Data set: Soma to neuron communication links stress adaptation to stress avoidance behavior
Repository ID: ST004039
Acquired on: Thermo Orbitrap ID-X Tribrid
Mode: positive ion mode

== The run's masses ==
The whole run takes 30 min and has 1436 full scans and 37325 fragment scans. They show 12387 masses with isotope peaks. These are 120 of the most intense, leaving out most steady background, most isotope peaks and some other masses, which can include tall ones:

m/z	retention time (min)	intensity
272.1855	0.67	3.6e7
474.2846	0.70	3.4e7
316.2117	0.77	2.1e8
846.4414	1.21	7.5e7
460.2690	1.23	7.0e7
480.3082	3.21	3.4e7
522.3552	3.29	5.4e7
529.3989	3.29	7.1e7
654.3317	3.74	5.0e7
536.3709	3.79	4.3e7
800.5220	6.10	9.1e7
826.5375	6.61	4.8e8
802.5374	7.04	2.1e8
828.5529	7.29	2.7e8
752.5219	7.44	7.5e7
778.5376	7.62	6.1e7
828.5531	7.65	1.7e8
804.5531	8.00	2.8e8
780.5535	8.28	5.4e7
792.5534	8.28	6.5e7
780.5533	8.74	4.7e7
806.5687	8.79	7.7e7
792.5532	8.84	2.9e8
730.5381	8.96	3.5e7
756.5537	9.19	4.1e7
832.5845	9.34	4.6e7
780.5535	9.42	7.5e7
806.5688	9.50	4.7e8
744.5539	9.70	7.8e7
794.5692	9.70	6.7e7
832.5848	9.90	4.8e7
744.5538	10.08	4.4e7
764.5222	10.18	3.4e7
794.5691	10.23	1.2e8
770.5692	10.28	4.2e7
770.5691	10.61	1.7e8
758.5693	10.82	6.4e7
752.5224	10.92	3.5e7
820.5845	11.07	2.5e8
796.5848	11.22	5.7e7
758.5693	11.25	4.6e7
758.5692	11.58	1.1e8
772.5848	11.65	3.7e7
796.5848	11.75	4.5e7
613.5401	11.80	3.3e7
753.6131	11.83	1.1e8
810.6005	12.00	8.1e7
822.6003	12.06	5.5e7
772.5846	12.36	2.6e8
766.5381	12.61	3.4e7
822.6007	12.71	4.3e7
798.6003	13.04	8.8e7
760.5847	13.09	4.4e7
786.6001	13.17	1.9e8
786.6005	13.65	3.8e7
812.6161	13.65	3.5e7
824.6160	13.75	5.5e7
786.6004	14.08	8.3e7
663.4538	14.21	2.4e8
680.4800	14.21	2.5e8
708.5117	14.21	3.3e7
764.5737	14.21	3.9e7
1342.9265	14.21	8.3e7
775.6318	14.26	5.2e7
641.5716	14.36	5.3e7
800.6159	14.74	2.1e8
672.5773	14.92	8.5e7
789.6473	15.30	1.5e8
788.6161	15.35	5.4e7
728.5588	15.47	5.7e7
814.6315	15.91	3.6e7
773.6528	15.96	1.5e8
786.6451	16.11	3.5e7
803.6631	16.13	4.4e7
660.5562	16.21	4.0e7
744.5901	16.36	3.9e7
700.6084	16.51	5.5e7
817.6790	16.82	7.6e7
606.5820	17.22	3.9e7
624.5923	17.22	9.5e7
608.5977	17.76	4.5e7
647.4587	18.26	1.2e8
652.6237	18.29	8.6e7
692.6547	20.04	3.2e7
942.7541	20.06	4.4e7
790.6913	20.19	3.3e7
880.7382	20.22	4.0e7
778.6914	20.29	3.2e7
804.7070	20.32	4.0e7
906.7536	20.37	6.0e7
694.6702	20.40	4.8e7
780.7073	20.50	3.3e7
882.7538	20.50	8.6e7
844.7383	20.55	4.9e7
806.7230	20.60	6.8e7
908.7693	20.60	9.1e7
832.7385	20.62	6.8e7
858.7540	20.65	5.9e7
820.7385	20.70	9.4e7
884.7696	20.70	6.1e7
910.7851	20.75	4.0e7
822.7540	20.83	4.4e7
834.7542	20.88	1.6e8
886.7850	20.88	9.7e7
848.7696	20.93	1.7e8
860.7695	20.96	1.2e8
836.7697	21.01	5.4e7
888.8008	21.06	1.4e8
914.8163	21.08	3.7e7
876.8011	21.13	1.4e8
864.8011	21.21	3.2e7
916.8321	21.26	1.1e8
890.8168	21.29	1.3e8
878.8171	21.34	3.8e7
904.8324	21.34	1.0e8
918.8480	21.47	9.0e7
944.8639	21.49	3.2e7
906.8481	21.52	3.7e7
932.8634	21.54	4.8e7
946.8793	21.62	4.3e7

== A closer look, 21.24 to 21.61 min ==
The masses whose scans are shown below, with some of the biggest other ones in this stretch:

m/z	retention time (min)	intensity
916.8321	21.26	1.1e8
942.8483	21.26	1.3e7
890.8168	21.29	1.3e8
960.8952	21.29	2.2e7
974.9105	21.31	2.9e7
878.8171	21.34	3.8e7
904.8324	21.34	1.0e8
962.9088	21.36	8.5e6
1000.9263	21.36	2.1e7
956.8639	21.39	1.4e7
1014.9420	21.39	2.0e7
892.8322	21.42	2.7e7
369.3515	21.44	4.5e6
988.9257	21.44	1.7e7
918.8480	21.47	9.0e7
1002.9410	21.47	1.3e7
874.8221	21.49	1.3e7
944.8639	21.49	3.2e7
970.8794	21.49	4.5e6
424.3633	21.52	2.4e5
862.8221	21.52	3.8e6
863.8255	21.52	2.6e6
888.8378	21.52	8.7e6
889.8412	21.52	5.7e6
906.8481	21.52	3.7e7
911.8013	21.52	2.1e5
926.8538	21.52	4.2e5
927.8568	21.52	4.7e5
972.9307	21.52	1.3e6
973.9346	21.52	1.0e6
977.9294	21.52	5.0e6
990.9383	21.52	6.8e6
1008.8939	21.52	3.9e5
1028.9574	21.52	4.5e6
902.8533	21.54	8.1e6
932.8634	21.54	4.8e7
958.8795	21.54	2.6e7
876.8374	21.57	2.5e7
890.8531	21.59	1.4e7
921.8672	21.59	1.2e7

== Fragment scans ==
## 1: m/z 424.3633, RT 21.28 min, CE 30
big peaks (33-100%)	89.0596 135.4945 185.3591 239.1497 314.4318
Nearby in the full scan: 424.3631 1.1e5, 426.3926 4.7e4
Composition C22H50NO6+; not identified further. This scan alone may not settle the call.

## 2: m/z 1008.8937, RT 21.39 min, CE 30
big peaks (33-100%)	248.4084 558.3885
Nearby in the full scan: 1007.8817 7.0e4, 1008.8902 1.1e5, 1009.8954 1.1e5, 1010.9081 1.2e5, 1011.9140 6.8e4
Best ion formula, uncertain: C65H118NO6+. This scan alone may not settle the call.

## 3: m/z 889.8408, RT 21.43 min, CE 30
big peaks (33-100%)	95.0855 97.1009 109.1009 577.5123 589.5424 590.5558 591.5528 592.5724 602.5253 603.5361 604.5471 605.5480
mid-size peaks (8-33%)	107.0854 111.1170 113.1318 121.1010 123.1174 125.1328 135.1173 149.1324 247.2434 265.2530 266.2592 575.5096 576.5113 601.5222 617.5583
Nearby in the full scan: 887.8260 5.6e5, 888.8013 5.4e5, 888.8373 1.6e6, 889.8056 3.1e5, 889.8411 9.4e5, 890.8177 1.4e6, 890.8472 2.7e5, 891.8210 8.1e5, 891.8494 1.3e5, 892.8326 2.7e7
Composition C57H110NO5+; not identified further. The selected precursor is its M+1 isotope peak.

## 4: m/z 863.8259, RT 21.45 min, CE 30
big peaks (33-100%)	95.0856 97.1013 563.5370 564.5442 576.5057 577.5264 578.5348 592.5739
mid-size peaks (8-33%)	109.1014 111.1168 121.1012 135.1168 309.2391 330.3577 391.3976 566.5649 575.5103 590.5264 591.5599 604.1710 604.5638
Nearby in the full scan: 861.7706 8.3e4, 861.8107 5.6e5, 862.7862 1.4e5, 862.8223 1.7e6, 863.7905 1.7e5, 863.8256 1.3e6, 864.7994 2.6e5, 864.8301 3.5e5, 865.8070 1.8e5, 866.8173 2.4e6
Best ion formula, uncertain: C55H108NO5+. The selected precursor is its M+1 isotope peak.

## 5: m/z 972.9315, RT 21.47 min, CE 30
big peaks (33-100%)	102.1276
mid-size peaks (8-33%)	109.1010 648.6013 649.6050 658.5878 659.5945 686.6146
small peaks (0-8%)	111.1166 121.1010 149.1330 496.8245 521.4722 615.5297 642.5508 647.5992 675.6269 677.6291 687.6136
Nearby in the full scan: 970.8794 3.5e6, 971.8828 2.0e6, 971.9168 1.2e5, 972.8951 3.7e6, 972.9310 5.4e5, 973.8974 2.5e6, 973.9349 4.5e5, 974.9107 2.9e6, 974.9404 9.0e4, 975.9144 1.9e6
Best ion formula, uncertain: C63H122NO5+. This ion alone may not settle the call. The spectrum may be mixed.
Peaks: 102.1276 = C6H16N+; 109.1010 = C8H13+; 111.1166 = C8H15+; 121.1010 = C9H13+; 149.1330 = C11H17+; 659.5945 = C43H79O4+; 675.6269 = C44H83O4+

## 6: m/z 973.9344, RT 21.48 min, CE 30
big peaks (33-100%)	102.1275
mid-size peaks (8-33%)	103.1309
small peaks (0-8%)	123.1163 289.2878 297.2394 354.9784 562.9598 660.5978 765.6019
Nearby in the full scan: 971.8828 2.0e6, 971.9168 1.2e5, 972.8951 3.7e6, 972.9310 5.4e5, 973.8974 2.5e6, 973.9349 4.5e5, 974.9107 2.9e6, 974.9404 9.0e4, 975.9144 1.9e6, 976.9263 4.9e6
Low-mass fragments fit 123.1163 C9H15+, 102.1275 C6H16N+. No confident formula. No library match. The spectrum may be mixed.

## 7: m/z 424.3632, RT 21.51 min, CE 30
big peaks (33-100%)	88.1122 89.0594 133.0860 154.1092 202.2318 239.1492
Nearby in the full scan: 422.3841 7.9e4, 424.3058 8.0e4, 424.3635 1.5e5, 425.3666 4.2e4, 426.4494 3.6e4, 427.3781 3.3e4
Composition C22H50NO6+; not identified further.
Peaks: 239.1492 = C10H23O6+

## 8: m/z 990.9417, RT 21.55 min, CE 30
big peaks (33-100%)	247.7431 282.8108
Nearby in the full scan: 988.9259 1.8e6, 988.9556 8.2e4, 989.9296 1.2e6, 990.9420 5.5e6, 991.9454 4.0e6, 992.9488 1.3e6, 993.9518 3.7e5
Best ion formula, uncertain: C63H124NO6+. This scan alone may not settle the call. Some main peaks are unassigned, so the spectrum may be mixed.

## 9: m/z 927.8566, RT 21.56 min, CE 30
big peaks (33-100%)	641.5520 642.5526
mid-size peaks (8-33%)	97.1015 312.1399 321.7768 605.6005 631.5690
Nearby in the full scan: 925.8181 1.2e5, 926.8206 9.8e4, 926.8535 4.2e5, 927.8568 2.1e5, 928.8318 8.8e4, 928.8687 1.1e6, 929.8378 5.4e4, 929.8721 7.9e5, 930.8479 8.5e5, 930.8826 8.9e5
Best ion formula, uncertain: C60H112NO5+. The selected precursor is its M+1 isotope peak.

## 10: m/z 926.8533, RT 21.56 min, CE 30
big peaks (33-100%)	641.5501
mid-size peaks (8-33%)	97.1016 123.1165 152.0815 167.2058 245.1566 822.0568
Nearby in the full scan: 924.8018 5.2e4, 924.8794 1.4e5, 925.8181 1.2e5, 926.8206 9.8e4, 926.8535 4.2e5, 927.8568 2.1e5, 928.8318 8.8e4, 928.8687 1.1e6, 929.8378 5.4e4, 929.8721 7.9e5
Best ion formula, uncertain: C60H112NO5+.
Peaks: 97.1016 = C7H13+; 123.1165 = C9H15+; 641.5501 = C42H73O4+

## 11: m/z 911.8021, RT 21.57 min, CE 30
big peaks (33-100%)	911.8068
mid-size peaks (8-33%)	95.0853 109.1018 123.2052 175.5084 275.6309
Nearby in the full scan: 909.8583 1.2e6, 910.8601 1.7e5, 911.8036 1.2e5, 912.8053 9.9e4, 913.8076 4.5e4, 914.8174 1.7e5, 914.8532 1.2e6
Best ion formula, uncertain: C57H108NaO6+. This ion alone may not settle the call.

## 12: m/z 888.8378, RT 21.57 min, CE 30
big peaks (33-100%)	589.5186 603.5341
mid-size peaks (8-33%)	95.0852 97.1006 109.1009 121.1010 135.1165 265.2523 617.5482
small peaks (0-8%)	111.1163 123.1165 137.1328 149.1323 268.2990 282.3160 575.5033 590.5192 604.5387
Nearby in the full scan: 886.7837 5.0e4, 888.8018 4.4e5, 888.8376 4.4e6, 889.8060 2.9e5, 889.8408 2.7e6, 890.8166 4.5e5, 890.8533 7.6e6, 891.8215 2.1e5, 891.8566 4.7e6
Best ion formula, uncertain: C57H110NO5+.
Peaks: 95.0852 = C7H11+; 97.1006 = C7H13+; 109.1009 = C8H13+; 111.1163 = C8H15+; 121.1010 = C9H13+; 123.1165 = C9H15+; 135.1165 = C10H15+; 137.1328 = C10H17+; 149.1323 = C11H17+; 265.2523 = C18H33O+; 268.2990 = C18H38N+; 575.5033 = C37H67O4+; 589.5186 = C38H69O4+; 603.5341 = C39H71O4+; 617.5482 = C40H73O4+

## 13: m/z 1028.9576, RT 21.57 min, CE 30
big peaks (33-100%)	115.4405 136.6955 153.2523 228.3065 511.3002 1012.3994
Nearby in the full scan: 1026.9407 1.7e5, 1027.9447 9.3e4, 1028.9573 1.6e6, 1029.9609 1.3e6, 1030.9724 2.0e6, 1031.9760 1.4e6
Best ion formula, uncertain: C66H126NO6+. This scan alone may not settle the call. Some main peaks are unassigned, so the spectrum may be mixed.

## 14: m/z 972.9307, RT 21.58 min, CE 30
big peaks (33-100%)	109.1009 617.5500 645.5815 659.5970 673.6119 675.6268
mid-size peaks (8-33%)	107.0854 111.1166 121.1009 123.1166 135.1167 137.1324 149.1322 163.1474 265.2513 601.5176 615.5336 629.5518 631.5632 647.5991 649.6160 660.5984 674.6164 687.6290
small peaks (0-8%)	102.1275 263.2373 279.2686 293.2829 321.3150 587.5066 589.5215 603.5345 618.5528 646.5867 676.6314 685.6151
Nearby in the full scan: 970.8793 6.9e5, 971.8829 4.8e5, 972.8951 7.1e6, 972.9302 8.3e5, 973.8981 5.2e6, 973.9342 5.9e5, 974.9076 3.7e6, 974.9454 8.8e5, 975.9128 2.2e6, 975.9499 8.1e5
Low-mass fragments fit 163.1474 C12H19+, 149.1322 C11H17+, 137.1324 C10H17+, 135.1167 C10H15+, 123.1166 C9H15+, 121.1009 C9H13+, 111.1166 C8H15+, 109.1009 C8H13+, 107.0854 C8H11+, 102.1275 C6H16N+. No confident formula. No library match. The spectrum may be mixed.

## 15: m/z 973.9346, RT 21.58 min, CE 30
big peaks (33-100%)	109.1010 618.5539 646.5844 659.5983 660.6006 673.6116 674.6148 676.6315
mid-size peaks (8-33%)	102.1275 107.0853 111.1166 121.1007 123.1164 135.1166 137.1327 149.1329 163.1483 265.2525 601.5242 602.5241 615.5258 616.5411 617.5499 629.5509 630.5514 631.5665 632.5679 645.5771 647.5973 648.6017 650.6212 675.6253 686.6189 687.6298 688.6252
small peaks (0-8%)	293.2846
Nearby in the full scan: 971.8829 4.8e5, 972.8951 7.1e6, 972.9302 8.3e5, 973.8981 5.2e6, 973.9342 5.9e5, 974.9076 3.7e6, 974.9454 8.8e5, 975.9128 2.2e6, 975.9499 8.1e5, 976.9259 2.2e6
Low-mass fragments fit 135.1166 C10H15+, 123.1164 C9H15+, 121.1007 C9H13+, 111.1166 C8H15+, 109.1010 C8H13+, 107.0853 C8H11+, 102.1275 C6H16N+. No confident formula. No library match. The spectrum may be mixed.

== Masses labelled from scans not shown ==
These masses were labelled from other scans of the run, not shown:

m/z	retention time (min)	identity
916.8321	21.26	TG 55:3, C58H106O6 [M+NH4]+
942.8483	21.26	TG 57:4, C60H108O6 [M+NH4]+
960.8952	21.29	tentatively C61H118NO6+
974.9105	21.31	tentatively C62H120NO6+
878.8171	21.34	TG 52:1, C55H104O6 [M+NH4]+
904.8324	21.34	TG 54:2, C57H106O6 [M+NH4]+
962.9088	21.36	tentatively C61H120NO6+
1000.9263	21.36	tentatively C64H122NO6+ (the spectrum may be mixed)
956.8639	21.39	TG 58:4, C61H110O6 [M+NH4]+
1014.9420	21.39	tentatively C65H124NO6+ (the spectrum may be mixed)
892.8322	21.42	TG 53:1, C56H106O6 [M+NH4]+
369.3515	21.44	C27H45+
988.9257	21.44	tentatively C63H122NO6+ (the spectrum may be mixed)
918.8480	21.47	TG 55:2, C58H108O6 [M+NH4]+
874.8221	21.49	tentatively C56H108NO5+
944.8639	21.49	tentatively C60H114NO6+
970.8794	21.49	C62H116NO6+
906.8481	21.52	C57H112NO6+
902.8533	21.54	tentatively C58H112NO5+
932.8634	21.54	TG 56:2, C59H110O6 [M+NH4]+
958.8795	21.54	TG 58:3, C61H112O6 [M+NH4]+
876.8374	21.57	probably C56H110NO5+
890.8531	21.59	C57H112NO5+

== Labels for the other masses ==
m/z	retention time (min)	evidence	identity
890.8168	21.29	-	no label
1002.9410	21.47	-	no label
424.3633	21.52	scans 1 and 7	probably C22H50NO6+
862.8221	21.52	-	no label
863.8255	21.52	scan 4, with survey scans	probably an isotope peak of 862.8221
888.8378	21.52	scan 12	tentatively C57H110NO5+
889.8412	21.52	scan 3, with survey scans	probably an isotope peak of 888.8378
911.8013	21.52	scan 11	tentatively C57H108NaO6+
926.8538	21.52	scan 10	tentatively C60H112NO5+
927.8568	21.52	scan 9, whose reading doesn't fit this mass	no label
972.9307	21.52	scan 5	tentatively C63H122NO5+ (the spectrum may be mixed)
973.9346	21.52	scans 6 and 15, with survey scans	probably an isotope peak of 972.9307
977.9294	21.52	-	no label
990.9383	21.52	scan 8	tentatively C63H124NO6+ (the spectrum may be mixed)
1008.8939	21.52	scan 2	tentatively C65H118NO6+
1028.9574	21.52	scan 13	tentatively C66H126NO6+ (the spectrum may be mixed)
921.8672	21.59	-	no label